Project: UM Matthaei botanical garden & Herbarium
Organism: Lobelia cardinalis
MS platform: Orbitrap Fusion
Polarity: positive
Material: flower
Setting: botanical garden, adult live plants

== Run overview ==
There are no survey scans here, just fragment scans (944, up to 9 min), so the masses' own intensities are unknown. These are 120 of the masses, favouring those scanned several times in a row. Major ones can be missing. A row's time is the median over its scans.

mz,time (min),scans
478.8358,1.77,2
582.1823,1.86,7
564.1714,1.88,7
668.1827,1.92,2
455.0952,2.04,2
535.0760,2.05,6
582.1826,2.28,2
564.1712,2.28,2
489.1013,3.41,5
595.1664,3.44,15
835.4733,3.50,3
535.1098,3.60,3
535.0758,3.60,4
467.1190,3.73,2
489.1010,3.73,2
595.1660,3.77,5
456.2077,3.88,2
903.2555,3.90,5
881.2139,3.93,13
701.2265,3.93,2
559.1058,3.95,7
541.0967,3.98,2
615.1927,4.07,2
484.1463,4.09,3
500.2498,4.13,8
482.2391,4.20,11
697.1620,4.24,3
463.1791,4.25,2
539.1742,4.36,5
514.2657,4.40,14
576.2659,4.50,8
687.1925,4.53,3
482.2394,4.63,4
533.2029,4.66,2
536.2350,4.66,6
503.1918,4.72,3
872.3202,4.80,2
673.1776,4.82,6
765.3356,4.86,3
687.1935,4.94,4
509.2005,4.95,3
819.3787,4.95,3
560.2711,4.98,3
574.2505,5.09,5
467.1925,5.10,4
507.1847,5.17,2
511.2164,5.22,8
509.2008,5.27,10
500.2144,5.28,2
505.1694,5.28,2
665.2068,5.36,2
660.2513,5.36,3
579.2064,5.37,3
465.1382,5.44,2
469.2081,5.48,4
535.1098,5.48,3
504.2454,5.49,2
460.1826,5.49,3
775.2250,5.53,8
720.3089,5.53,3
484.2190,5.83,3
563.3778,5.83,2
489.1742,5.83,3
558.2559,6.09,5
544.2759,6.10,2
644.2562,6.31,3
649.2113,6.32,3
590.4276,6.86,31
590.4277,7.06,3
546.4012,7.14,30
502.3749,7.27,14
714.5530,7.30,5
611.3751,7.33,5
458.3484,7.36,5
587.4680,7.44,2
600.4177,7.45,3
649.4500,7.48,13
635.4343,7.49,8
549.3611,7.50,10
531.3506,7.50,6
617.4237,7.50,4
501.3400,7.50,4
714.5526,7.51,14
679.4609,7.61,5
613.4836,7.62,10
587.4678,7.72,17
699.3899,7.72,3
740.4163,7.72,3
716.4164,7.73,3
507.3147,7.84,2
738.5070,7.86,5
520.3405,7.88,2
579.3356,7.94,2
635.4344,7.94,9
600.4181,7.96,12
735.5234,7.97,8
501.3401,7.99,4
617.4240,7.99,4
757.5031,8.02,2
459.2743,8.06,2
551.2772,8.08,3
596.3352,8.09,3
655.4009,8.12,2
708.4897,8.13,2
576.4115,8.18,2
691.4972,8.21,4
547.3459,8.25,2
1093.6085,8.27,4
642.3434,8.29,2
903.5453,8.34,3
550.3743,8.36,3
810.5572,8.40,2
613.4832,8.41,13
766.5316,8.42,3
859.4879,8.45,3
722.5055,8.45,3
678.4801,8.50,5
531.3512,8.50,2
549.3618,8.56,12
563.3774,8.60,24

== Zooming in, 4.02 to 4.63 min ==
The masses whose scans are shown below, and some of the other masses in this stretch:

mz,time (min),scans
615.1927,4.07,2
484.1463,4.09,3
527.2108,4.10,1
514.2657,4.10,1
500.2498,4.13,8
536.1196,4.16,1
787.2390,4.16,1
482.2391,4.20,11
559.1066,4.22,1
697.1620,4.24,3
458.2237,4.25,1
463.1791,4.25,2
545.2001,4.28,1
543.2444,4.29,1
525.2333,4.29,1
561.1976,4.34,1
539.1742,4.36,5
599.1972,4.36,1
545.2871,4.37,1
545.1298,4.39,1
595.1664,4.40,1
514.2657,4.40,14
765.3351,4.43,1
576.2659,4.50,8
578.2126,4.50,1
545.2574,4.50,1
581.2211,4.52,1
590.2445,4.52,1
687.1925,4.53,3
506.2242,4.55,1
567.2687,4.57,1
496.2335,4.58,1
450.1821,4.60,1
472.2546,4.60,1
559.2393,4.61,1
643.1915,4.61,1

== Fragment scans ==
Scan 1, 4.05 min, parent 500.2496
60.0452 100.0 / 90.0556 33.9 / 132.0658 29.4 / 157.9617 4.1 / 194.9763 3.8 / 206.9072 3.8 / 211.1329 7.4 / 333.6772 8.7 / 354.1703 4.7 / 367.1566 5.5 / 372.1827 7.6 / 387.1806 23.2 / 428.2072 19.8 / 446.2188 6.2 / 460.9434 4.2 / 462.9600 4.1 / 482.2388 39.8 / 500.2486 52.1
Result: Ion formula probably C24H38NO10+. Confidence 0.51.
Assigned peaks:
  m/z 500.2486 precursor
  m/z 482.2388 C24H36NO9+ (loss of H2O)
  m/z 446.2188 C24H32NO7+ (loss of 3 H2O)
  m/z 428.2072 C24H30NO6+
  m/z 387.1806 C22H27O6+
  m/z 372.1827 C21H26NO5+
  m/z 354.1703 C21H24NO4+
  m/z 211.1329 C12H19O3+
  m/z 132.0658 C5H10NO3+
  m/z 90.0556 C3H8NO2+
  m/z 60.0452 C2H6NO+

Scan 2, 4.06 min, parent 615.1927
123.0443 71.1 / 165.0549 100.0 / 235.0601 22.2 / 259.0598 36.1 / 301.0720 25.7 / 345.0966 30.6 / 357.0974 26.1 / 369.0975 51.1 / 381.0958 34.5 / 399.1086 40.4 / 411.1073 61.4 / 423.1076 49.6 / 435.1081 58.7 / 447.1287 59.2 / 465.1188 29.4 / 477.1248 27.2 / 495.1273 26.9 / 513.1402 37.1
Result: Ion C27H35O16+, likely [M+H]+ of C27H34O16; structure open. Confidence 0.99.
Structure candidates for C27H34O16 [M+H]+, most likely first:
  O=C(CCc1ccc(O)c(O)c1)c1c(O)c(C2OC(CO)C(O)C(O)C2O)c(O)c(C2OC(CO)C(O)C(O)C2O)c1O (in silico): 0.13
  OCC1OC(c2c(O)c3c(c(C4OC(CO)C(O)C(O)C4O)c2O)OC(c2ccc(O)c(O)c2)C(O)C3)C(O)C(O)C1O: 0.10
  none of these: 0.77
Assigned peaks:
  m/z 513.1402 C26H25O11+
  m/z 495.1273 C26H23O10+
  m/z 477.1248 C19H25O14+ (loss of C8H10O2)
  m/z 465.1188 C25H21O9+
  m/z 447.1287 C22H23O10+ (loss of C5H12O6)
  m/z 435.1081 C24H19O8+
  m/z 357.0974 C19H17O7+
  m/z 345.0966 C18H17O7+
  m/z 301.0720 C16H13O6+
  m/z 259.0598 C14H11O5+
  m/z 235.0601 C12H11O5+
  m/z 165.0549 C9H9O3+
  m/z 123.0443 C7H7O2+

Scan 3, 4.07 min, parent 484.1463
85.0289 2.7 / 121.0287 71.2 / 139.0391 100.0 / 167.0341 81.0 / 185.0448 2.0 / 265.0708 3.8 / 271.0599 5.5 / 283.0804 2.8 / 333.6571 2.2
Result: Ion C21H26NO12+, likely [M+NH4]+ of C21H22O12; structure open. Confidence 0.99.
Assigned peaks:
  m/z 271.0599 C15H11O5+
  m/z 167.0341 C8H7O4+
  m/z 139.0391 C7H7O3+
  m/z 121.0287 C7H5O2+

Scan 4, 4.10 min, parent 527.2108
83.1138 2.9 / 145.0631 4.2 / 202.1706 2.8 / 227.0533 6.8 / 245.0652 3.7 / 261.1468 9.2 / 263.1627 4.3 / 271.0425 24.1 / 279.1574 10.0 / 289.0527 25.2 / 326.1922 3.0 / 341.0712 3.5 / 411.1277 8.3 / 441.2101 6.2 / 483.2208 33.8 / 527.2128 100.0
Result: Ion formula probably C23H36NaO12+. Confidence 0.85.
Assigned peaks:
  m/z 527.2128 precursor
  m/z 483.2208 C22H36NaO10+ (loss of CO2)
  m/z 441.2101 C20H34NaO9+ (loss of C3H2O3)
  m/z 411.1277 C17H24NaO10+ (loss of C6H12O2)
  m/z 289.0527 C9H14NaO9+
  m/z 279.1574 C14H24NaO4+
  m/z 271.0425 C9H12NaO8+
  m/z 263.1627 C14H24NaO3+
  m/z 261.1468 C14H22NaO3+
  m/z 245.0652 C10H13O7+
  m/z 227.0533 C8H12NaO6+
  m/z 145.0631 C8H10NaO+

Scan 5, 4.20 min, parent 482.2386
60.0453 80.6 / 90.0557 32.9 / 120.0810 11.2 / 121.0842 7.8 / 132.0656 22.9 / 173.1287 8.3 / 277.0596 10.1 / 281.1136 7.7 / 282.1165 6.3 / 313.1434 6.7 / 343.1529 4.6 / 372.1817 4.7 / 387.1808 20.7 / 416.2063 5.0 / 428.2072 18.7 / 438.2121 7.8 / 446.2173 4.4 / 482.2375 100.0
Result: Ion formula probably C24H36NO9+. A better scan would help confirm this. Confidence 0.85.
Assigned peaks:
  m/z 482.2375 precursor
  m/z 446.2173 C24H32NO7+ (loss of 2 H2O)
  m/z 438.2121 C22H32NO8+ (loss of C2H4O)
  m/z 428.2072 C24H30NO6+ (loss of 3 H2O)
  m/z 416.2063 C23H30NO6+
  m/z 387.1808 C22H27O6+
  m/z 372.1817 C21H26NO5+
  m/z 277.0596 C13H11NO6+•

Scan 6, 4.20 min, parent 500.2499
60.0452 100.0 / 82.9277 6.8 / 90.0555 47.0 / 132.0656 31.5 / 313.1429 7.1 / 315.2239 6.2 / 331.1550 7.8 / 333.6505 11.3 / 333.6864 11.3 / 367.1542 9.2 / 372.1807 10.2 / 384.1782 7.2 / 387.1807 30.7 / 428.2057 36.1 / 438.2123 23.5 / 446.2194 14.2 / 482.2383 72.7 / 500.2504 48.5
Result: Ion formula probably C24H38NO10+. Confidence 0.51.
Assigned peaks:
  m/z 500.2504 precursor
  m/z 482.2383 C24H36NO9+ (loss of H2O)
  m/z 446.2194 C24H32NO7+ (loss of 3 H2O)
  m/z 438.2123 C22H32NO8+ (loss of C2H6O2)
  m/z 428.2057 C24H30NO6+
  m/z 387.1807 C22H27O6+
  m/z 372.1807 C21H26NO5+
  m/z 367.1542 C22H23O5+
  m/z 132.0656 C5H10NO3+
  m/z 90.0555 C3H8NO2+
  m/z 60.0452 C2H6NO+

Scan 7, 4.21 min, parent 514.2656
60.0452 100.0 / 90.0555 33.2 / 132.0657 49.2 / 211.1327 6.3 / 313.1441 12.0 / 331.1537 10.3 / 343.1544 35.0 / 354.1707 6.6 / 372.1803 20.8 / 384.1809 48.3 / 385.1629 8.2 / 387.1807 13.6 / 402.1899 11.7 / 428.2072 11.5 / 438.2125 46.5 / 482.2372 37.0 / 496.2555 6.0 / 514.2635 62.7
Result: Fragments with one fitting formula: 132.0657 C5H10NO3+, 90.0555 C3H8NO2+, 60.0452 C2H6NO+. No confident formula. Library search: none.

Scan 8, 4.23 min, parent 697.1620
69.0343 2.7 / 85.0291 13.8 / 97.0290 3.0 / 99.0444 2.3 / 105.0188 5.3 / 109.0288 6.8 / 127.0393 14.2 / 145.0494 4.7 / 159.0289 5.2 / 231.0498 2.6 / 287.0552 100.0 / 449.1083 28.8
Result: Ion C30H33O19+, likely [M+H]+ of C30H32O19; structure open. Confidence 0.98. Class: Flavonoids.
Structure candidates for C30H32O19 [M+H]+, most likely first:
  O=C(O)CC(=O)OCC1OC(OCC2OC(Oc3c(-c4ccc(O)cc4)oc4cc(O)cc(O)c4c3=O)C(O)C(O)C2O)C(O)C(O)C1O (in silico): 0.09
  O=C(O)CC(=O)OCC1OC(Oc2c(-c3ccc(OC4OC(CO)C(O)C(O)C4O)cc3)oc3cc(O)cc(O)c3c2=O)C(O)C(O)C1O (in silico): 0.04
  Kaempferol 3-(6''-malonylglucoside)-7-glucoside, O=C(O)CC(=O)OCC1OC(Oc2c(-c3ccc(O)cc3)oc3cc(OC4OC(CO)C(O)C(O)C4O)cc(O)c3c2=O)C(O)C(O)C1O: 0.04
  none of these: 0.83
Assigned peaks:
  m/z 449.1083 C21H21O11+
  m/z 287.0552 C15H11O6+
  m/z 159.0289 C6H7O5+
  m/z 145.0494 C6H9O4+
  m/z 127.0393 C6H7O3+
  m/z 109.0288 C6H5O2+
  m/z 105.0188 C3H5O4+
  m/z 85.0291 C4H5O2+

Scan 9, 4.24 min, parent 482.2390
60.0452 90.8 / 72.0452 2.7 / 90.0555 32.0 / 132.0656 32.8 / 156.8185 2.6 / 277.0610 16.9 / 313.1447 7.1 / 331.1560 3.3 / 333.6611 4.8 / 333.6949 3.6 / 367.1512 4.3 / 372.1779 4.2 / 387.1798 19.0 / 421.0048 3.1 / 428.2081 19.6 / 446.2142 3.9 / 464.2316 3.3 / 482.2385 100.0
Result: Ion formula probably C24H36NO9+. A better scan would help confirm this. Confidence 0.88.
Assigned peaks:
  m/z 482.2385 precursor
  m/z 428.2081 C24H30NO6+ (loss of 3 H2O)
  m/z 387.1798 C22H27O6+

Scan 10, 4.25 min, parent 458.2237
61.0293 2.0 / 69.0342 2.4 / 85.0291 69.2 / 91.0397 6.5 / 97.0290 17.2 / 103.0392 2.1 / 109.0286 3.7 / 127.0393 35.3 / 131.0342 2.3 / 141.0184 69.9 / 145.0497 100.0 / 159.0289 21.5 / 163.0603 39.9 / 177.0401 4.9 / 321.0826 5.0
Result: Ion C18H36NO12+, likely [M+NH4]+ of C18H32O12; structure open. Confidence 0.94.
Assigned peaks:
  m/z 177.0401 C6H9O6+
  m/z 163.0603 C6H11O5+
  m/z 159.0289 C6H7O5+
  m/z 145.0497 C6H9O4+
  m/z 141.0184 C6H5O4+
  m/z 127.0393 C6H7O3+
  m/z 97.0290 C5H5O2+
  m/z 91.0397 C3H7O3+
  m/z 85.0291 C4H5O2+

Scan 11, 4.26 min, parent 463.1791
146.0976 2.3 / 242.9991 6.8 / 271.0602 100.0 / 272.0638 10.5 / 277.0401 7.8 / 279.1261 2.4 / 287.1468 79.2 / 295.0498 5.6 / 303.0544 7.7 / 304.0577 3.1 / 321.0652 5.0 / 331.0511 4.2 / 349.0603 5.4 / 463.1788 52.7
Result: Elutes with scan 10, and together they fit one molecule, C18H32O12, as [M+NH4]+ there and [M+Na]+ here. The ion is then C18H32NaO12+.

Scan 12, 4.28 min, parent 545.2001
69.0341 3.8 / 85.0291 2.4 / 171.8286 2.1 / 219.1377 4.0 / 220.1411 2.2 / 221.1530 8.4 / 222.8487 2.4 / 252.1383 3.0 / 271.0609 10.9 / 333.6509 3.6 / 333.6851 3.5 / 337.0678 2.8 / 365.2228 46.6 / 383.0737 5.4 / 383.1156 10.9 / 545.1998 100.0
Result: Ion formula probably C26H34NaO11+. A better scan would help confirm this.

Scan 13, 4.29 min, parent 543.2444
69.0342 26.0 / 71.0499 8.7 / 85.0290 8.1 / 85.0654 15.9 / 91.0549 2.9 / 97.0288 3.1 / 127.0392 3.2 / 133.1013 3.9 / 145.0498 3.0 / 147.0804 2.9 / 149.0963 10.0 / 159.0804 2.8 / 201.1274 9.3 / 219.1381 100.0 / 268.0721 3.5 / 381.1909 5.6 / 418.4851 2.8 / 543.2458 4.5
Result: Composition C26H39O12+; not identified further. Confidence 0.94. Class: Fatty Acyls.
Structure candidates for C26H38O12 [M+H]+, most likely first:
  CC=CC#CC#CCC(C=CCCCO)OC1OC(CO)C(O)C(O)C1OC1OC(CO)C(O)C(O)C1O: 0.06
  OCC1OC(OC2C(OCCCC#CC#CC=CC3CCCCO3)OC(CO)C(O)C2O)C(O)C(O)C1O: 0.05
  CC=CC#CC#CC=CCCC(CCO)OC1OC(CO)C(O)C(O)C1OC1OC(CO)C(O)C(O)C1O: 0.03
  none of these: 0.86
Assigned peaks:
  m/z 543.2458 precursor
  m/z 381.1909 C20H29O7+ (loss of C6H10O5)
  m/z 219.1381 C14H19O2+
  m/z 201.1274 C14H17O+
  m/z 149.0963 C10H13O+
  m/z 85.0654 C5H9O+
  m/z 85.0290 C4H5O2+
  m/z 71.0499 C4H7O+
  m/z 69.0342 C4H5O+

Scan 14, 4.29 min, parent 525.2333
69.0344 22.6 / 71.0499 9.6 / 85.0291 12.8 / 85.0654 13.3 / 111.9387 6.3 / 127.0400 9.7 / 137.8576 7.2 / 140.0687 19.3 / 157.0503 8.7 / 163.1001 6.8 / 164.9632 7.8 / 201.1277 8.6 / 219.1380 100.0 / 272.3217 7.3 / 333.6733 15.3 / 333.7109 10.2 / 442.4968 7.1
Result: Ion formula probably C26H37O11+. Confidence 0.81.
Assigned peaks:
  m/z 219.1380 C14H19O2+
  m/z 201.1277 C14H17O+
  m/z 157.0503 C7H9O4+
  m/z 127.0400 C6H7O3+
  m/z 85.0654 C5H9O+
  m/z 85.0291 C4H5O2+
  m/z 71.0499 C4H7O+
  m/z 69.0344 C4H5O+

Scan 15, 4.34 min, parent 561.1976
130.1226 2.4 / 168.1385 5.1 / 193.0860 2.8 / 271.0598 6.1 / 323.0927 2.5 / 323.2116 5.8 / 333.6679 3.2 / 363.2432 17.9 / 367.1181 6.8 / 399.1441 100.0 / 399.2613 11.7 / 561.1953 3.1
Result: Ion C26H34NaO12+, likely [M+Na]+ of C26H34O12; structure open. A better scan would help confirm this. Confidence 0.79.
Assigned peaks:
  m/z 561.1953 precursor
  m/z 399.1441 C22H23O7+
  m/z 271.0598 C15H11O5+

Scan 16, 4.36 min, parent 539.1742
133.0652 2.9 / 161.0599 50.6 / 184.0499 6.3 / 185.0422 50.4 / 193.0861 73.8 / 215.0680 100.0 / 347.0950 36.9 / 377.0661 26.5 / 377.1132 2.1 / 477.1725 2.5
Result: [M+Na]+ of C23H32O13; a weak lead is COc1cc(C=CCOC(=O)CC(C)(O)CC(=O)O)cc(OC)c1OC1OC(CO)C(O)C(O)C1O or something close to it. Confidence 0.52.
Structure candidates for C23H32O13 [M+Na]+, most likely first:
  COc1cc(C=CCOC(=O)CC(C)(O)CC(=O)O)cc(OC)c1OC1OC(CO)C(O)C(O)C1O: 0.21
  none of these: 0.79
Assigned peaks:
  m/z 347.0950 C12H20NaO10+ (loss of C11H12O3)
  m/z 215.0680 C11H12NaO3+
  m/z 193.0861 C11H13O3+
  m/z 185.0422 C6H10NaO5+
  m/z 161.0599 C10H9O2+

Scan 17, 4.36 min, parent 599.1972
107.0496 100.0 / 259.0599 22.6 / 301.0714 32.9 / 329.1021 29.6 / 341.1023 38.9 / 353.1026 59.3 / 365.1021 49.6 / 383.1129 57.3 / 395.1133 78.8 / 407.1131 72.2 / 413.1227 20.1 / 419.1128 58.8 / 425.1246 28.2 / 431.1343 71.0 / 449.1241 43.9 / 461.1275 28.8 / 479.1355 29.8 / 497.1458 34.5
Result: Tentatively Phloretin + C-Hex, C-Hex, O=C(CCc1ccc(O)cc1)c1c(O)c(C2OC(CO)C(O)C(O)C2O)c(O)c(C2OC(CO)C(O)C(O)C2O)c1O (C27H34O15, [M+H]+). Confidence 0.52. Class: Linear 1,3-diarylpropanoids.
Structure candidates for C27H34O15 [M+H]+, most likely first:
  Phloretin + C-Hex, C-Hex, O=C(CCc1ccc(O)cc1)c1c(O)c(C2OC(CO)C(O)C(O)C2O)c(O)c(C2OC(CO)C(O)C(O)C2O)c1O: 0.52
  O=C(CCc1cc(C2OC(CO)C(O)C(O)C2O)c(O)c(C2OC(CO)C(O)C(O)C2O)c1)c1c(O)cc(O)cc1O: 0.03
  none of these: 0.45
Assigned peaks:
  m/z 497.1458 C26H25O10+
  m/z 479.1355 C26H23O9+
  m/z 461.1275 C19H25O13+ (loss of C8H10O2)
  m/z 449.1241 C25H21O8+
  m/z 431.1343 C22H23O9+ (loss of C5H12O6)
  m/z 419.1128 C24H19O7+
  m/z 341.1023 C19H17O6+
  m/z 329.1021 C18H17O6+
  m/z 301.0714 C16H13O6+
  m/z 259.0599 C14H11O5+
  m/z 107.0496 C7H7O+

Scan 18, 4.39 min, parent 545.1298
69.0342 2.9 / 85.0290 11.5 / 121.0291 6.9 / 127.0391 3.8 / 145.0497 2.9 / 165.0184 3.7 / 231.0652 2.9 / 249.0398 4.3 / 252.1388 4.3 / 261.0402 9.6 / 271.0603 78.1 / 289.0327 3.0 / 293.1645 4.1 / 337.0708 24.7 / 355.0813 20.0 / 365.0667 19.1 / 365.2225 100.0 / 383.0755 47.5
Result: Ion formula probably C26H25O13+. Confidence 0.60.
Assigned peaks:
  m/z 383.0755 C20H15O8+ (loss of C6H10O5)
  m/z 365.0667 C20H13O7+ (loss of C6H12O6)
  m/z 355.0813 C19H15O7+ (loss of C7H10O6)
  m/z 337.0708 C19H13O6+
  m/z 271.0603 C15H11O5+
  m/z 261.0402 C13H9O6+
  m/z 249.0398 C12H9O6+
  m/z 121.0291 C7H5O2+
  m/z 85.0290 C4H5O2+

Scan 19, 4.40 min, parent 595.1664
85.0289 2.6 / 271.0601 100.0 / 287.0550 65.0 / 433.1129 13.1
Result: Composition C27H31O15+; not identified further. Confidence 1.00.
Assigned peaks:
  m/z 433.1129 C21H21O10+ (loss of C6H10O5)
  m/z 287.0550 C15H11O6+
  m/z 271.0601 C15H11O5+

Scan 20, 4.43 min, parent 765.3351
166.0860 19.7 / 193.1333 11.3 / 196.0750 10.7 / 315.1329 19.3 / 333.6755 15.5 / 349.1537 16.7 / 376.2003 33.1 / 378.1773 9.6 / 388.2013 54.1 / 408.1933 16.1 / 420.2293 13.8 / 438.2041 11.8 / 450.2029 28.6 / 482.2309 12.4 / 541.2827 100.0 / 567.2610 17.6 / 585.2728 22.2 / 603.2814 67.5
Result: Losses from the precursor: C6H10O5 to 603.2814, C6H12O6 to 585.2728. No confident formula. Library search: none.

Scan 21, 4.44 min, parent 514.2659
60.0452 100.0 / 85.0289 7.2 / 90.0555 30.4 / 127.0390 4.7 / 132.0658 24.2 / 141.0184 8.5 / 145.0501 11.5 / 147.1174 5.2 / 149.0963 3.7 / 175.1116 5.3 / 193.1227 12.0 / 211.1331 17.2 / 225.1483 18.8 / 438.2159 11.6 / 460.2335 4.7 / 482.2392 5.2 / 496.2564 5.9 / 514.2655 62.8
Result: Ion formula probably C25H40NO10+. Confidence 0.53.
Assigned peaks:
  m/z 514.2655 precursor
  m/z 496.2564 C25H38NO9+ (loss of H2O)
  m/z 482.2392 C24H36NO9+ (loss of CH4O)
  m/z 460.2335 C25H34NO7+ (loss of 3 H2O)
  m/z 225.1483 C13H21O3+
  m/z 211.1331 C12H19O3+
  m/z 193.1227 C12H17O2+
  m/z 175.1116 C12H15O+
  m/z 147.1174 C11H15+
  m/z 145.0501 C6H9O4+
  m/z 141.0184 C6H5O4+
  m/z 132.0658 C5H10NO3+
  m/z 127.0390 C6H7O3+
  m/z 90.0555 C3H8NO2+
  m/z 85.0289 C4H5O2+
  m/z 60.0452 C2H6NO+

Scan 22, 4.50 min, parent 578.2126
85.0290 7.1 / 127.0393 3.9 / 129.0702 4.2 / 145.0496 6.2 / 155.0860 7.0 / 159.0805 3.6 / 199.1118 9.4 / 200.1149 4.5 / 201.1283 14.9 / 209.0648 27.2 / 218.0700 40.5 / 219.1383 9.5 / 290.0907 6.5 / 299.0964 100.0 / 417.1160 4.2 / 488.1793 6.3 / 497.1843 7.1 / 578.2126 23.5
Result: Fragments with one fitting formula: 155.0860 C12H11+, 85.0290 C4H5O2+. No confident formula. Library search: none.

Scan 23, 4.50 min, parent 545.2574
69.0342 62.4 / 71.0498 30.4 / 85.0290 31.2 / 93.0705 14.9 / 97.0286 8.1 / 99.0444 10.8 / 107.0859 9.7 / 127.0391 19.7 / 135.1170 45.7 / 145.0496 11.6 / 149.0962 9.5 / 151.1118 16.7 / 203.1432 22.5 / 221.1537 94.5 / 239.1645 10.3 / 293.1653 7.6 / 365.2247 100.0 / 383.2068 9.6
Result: Ion formula probably C26H41O12+. A better scan would help confirm this. Confidence 0.68.
Assigned peaks:
  m/z 383.2068 C20H31O7+ (loss of C6H10O5)
  m/z 239.1645 C14H23O3+
  m/z 221.1537 C14H21O2+
  m/z 203.1432 C14H19O+
  m/z 151.1118 C10H15O+
  m/z 149.0962 C10H13O+
  m/z 145.0496 C6H9O4+
  m/z 135.1170 C10H15+
  m/z 127.0391 C6H7O3+
  m/z 107.0859 C8H11+
  m/z 99.0444 C5H7O2+
  m/z 97.0286 C5H5O2+
  m/z 93.0705 C7H9+
  m/z 85.0290 C4H5O2+
  m/z 71.0498 C4H7O+
  m/z 69.0342 C4H5O+

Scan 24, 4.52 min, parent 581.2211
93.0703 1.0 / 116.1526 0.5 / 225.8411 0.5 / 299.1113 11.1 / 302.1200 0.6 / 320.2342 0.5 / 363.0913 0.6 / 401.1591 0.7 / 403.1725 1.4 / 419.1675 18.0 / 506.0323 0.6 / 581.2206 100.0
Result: Composition C26H38NaO13+; not identified further. Confidence 0.96.
Assigned peaks:
  m/z 581.2206 precursor
  m/z 419.1675 C20H28NaO8+ (loss of C6H10O5)
  m/z 403.1725 C20H28NaO7+ (loss of C6H10O6)
  m/z 93.0703 C7H9+

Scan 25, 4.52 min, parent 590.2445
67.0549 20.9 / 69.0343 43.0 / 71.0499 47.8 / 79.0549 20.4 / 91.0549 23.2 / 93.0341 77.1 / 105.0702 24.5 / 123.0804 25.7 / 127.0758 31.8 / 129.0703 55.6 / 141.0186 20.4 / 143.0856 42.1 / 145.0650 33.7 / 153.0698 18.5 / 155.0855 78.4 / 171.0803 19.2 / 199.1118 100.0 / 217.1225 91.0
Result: Ion C26H40NO14+, likely [M+NH4]+ of C26H36O14; structure open. Confidence 0.98.
Assigned peaks:
  m/z 217.1225 C14H17O2+
  m/z 199.1118 C14H15O+
  m/z 171.0803 C12H11O+
  m/z 155.0855 C12H11+
  m/z 153.0698 C12H9+
  m/z 145.0650 C10H9O+
  m/z 143.0856 C11H11+
  m/z 141.0186 C6H5O4+
  m/z 129.0703 C10H9+
  m/z 127.0758 C7H11O2+
  m/z 123.0804 C8H11O+
  m/z 105.0702 C8H9+
  m/z 93.0341 C6H5O+
  m/z 91.0549 C7H7+
  m/z 79.0549 C6H7+
  m/z 71.0499 C4H7O+
  m/z 69.0343 C4H5O+
  m/z 67.0549 C5H7+

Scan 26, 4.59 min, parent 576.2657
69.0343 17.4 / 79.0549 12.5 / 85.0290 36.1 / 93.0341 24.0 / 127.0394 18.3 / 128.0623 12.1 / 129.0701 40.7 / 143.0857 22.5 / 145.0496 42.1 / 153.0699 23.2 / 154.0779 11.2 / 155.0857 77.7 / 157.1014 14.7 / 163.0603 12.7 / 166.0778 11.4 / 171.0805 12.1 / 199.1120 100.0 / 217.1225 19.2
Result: Ion C26H42NO13+, likely [M+NH4]+ of C26H38O13; structure open. Confidence 1.00. Class: Fatty Acyls.
Structure candidates for C26H38O13 [M+NH4]+, most likely first:
  OCC=CC#CC#CC=CC(CCCCO)OC1OC(CO)C(O)C(O)C1OC1OC(CO)C(O)C(O)C1O: 0.10
  CC=CC#CC#CC(O)C(C=CCCCO)OC1OC(COC2OC(CO)C(O)C(O)C2O)C(O)C(O)C1O: 0.07
  OCCCCC(C=CC#CC#CC=CCOC1OC(CO)C(O)C(O)C1O)OC1OC(CO)C(O)C(O)C1O: 0.04
  none of these: 0.79
Assigned peaks:
  m/z 217.1225 C14H17O2+
  m/z 199.1120 C14H15O+
  m/z 171.0805 C12H11O+
  m/z 166.0778 C13H10+•
  m/z 163.0603 C6H11O5+
  m/z 157.1014 C12H13+
  m/z 155.0857 C12H11+
  m/z 154.0779 C12H10+•
  m/z 153.0699 C12H9+
  m/z 145.0496 C6H9O4+
  m/z 143.0857 C11H11+
  m/z 129.0701 C10H9+
  m/z 128.0623 C10H8+•
  m/z 127.0394 C6H7O3+
  m/z 93.0341 C6H5O+
  m/z 85.0290 C4H5O2+
  m/z 79.0549 C6H7+
  m/z 69.0343 C4H5O+

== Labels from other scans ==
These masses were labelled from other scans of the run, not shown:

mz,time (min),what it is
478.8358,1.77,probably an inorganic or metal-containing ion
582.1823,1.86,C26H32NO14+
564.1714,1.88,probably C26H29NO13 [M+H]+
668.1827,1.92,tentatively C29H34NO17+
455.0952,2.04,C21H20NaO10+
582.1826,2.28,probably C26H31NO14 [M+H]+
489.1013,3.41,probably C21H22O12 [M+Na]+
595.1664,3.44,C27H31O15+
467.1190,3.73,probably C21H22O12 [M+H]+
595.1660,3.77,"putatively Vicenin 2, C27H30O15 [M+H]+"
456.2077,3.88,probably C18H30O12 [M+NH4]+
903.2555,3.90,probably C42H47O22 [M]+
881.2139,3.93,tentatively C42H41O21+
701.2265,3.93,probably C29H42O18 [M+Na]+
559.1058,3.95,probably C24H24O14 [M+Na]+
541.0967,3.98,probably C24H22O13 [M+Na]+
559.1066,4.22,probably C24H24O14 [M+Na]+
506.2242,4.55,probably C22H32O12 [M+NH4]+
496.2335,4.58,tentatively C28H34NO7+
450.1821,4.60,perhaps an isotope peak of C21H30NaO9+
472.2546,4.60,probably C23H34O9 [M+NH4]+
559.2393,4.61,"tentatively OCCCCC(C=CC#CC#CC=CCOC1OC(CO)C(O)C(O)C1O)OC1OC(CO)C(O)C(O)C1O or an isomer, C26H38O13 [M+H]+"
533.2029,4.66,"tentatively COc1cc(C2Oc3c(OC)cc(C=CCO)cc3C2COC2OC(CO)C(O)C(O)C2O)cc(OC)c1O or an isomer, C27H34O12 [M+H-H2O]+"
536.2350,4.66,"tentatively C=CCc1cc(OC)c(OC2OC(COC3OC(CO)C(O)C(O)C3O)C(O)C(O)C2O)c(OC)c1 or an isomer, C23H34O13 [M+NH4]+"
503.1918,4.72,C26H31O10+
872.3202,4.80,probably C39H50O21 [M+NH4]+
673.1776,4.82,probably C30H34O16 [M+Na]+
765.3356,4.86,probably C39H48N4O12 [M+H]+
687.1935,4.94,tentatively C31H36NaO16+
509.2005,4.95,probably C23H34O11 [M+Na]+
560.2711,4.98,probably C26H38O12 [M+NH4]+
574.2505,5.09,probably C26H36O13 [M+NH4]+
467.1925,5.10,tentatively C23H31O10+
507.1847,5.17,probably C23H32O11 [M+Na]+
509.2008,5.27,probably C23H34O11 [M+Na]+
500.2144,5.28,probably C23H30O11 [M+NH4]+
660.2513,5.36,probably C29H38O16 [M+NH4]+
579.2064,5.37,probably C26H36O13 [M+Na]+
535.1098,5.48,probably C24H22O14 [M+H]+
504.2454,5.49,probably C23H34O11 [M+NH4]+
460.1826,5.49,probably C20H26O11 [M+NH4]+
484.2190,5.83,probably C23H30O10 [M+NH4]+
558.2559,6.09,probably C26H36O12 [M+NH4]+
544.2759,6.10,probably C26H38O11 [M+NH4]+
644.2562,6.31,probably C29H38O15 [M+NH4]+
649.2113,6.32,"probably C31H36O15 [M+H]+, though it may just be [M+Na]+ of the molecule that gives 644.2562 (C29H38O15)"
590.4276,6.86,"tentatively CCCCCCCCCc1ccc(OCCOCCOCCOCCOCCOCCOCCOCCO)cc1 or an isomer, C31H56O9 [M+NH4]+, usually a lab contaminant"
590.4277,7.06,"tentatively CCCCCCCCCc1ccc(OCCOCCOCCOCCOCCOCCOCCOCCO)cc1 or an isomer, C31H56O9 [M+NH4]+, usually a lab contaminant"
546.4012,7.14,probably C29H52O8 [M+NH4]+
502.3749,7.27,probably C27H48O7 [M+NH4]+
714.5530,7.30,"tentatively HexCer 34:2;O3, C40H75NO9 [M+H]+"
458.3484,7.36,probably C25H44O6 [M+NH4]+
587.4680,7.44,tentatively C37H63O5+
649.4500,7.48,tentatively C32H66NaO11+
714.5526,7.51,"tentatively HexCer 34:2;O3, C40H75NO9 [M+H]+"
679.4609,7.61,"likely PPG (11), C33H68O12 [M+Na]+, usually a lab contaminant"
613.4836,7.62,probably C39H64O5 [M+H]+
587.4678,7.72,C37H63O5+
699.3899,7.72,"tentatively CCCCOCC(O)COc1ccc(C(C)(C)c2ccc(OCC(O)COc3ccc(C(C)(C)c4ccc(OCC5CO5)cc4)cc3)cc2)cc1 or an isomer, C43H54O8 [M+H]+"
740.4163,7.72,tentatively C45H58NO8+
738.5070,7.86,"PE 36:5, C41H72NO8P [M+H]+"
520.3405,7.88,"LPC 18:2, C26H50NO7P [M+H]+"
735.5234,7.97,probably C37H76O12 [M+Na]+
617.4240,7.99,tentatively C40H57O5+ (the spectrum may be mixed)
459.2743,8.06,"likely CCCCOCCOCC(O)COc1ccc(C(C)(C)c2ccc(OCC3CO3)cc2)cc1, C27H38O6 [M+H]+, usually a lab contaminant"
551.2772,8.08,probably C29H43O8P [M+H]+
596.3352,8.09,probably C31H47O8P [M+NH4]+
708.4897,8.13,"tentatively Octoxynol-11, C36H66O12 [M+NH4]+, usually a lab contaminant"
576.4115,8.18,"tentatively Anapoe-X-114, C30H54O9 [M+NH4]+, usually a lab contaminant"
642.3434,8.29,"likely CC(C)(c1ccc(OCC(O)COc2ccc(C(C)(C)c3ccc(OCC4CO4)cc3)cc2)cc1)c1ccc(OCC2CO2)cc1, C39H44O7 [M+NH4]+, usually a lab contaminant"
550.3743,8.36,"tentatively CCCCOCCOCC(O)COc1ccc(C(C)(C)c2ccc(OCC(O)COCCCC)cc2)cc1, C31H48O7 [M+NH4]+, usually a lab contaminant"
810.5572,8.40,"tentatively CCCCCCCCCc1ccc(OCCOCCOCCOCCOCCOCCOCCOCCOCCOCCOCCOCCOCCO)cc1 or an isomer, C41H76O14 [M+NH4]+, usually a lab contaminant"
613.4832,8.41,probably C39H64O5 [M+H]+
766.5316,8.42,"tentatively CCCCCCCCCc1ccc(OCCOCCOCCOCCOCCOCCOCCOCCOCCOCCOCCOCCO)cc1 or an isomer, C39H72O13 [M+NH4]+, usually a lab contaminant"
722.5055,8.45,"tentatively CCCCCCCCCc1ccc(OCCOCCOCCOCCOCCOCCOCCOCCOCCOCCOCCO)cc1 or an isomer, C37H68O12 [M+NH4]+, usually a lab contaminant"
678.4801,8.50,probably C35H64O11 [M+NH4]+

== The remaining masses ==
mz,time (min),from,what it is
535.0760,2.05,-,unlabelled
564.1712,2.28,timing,probably [M+H-H2O]+ of the molecule that gives 582.1826 (C26H31NO14)
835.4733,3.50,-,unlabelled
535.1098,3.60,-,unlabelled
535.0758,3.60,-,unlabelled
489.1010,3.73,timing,probably [M+Na]+ of the molecule that gives 467.1190 (C21H22O12)
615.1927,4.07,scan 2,probably C27H34O16 [M+H]+
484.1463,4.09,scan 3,probably C21H22O12 [M+NH4]+
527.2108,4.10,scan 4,tentatively C23H36NaO12+
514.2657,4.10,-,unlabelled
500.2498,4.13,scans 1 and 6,tentatively C24H38NO10+
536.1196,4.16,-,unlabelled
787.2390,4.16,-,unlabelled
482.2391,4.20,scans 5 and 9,tentatively C24H36NO9+
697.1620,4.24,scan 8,probably C30H32O19 [M+H]+
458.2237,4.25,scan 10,probably C18H32O12 [M+NH4]+
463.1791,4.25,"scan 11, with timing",probably [M+Na]+ of the molecule that gives 458.2237 (C18H32O12)
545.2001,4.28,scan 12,tentatively C26H34NaO11+
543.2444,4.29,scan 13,C26H39O12+
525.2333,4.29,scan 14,tentatively C26H37O11+
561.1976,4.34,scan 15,probably C26H34O12 [M+Na]+
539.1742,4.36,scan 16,"tentatively COc1cc(C=CCOC(=O)CC(C)(O)CC(=O)O)cc(OC)c1OC1OC(CO)C(O)C(O)C1O or an isomer, C23H32O13 [M+Na]+"
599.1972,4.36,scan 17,"tentatively Phloretin + C-Hex, C-Hex, C27H34O15 [M+H]+"
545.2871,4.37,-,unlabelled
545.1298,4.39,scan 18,tentatively C26H25O13+
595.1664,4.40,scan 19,C27H31O15+
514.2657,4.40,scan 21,tentatively C25H40NO10+
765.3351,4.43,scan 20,unlabelled
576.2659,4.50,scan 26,probably C26H38O13 [M+NH4]+
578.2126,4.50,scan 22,unlabelled
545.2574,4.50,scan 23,tentatively C26H41O12+
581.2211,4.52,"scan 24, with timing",probably [M+Na]+ of the molecule that gives 576.2659 (C26H38O13)
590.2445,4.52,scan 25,probably C26H36O14 [M+NH4]+
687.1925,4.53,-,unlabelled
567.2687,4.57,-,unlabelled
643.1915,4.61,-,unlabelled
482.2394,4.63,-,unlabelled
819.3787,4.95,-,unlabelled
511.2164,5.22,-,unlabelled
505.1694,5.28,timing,probably [M+Na]+ of the molecule that gives 500.2144 (C23H30O11)
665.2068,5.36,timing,probably [M+Na]+ of the molecule that gives 660.2513 (C29H38O16)
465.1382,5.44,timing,probably [M+Na]+ of the molecule that gives 460.1826 (C20H26O11)
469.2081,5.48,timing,probably [M+H-H2O]+ of the molecule that gives 504.2454 (C23H34O11)
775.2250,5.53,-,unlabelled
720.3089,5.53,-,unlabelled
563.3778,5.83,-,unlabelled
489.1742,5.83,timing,probably [M+Na]+ of the molecule that gives 484.2190 (C23H30O10)
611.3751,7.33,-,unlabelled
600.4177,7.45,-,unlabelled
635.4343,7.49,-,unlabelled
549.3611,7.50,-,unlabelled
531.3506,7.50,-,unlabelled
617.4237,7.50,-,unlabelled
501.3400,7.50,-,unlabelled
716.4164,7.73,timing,probably [M+NH4]+ of the molecule that gives 699.3899 (C43H54O8)
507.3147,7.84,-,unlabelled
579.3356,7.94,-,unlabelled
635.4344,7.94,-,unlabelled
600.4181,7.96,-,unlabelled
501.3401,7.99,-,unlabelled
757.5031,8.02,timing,probably [M+2Na-H]+ of the molecule that gives 735.5234 (C37H76O12)
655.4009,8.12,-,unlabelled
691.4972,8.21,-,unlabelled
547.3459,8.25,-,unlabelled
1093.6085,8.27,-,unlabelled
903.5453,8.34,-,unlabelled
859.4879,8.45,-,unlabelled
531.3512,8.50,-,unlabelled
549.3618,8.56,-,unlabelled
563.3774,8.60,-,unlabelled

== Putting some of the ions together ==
- At 2.28 min, 2 masses probably come from one molecule, C26H31NO14: 582.1826 [M+H]+ and 564.1712 [M+H-H2O]+.
- At 3.73 min, 2 masses probably come from one molecule, C21H22O12: 467.1190 [M+H]+ and 489.1010 [M+Na]+.
- At 4.25 min, 2 masses probably come from one molecule, C18H32O12: 458.2237 [M+NH4]+ and 463.1791 [M+Na]+.
- At 4.50 min, 2 masses probably come from one molecule, C26H38O13: 576.2659 [M+NH4]+ and 581.2211 [M+Na]+.
- At 5.28 min, 2 masses probably come from one molecule, C23H30O11: 500.2144 [M+NH4]+ and 505.1694 [M+Na]+.
- At 5.36 min, 2 masses probably come from one molecule, C29H38O16: 660.2513 [M+NH4]+ and 665.2068 [M+Na]+.
- At 5.49 min, 2 masses probably come from one molecule, C23H34O11: 504.2454 [M+NH4]+ and 469.2081 [M+H-H2O]+.
- At 5.49 min, 2 masses probably come from one molecule, C20H26O11: 460.1826 [M+NH4]+ and 465.1382 [M+Na]+.
- At 5.83 min, 2 masses probably come from one molecule, C23H30O10: 484.2190 [M+NH4]+ and 489.1742 [M+Na]+.
- At 7.72 min, 2 masses probably come from one molecule, tentatively CCCCOCC(O)COc1ccc(C(C)(C)c2ccc(OCC(O)COc3ccc(C(C)(C)c4ccc(OCC5CO5)cc4)cc3)cc2)cc1 or an isomer (C43H54O8): 699.3899 [M+H]+ and 716.4164 [M+NH4]+.
- At 7.97 min, 2 masses probably come from one molecule, C37H76O12: 735.5234 [M+Na]+ and 757.5031 [M+2Na-H]+.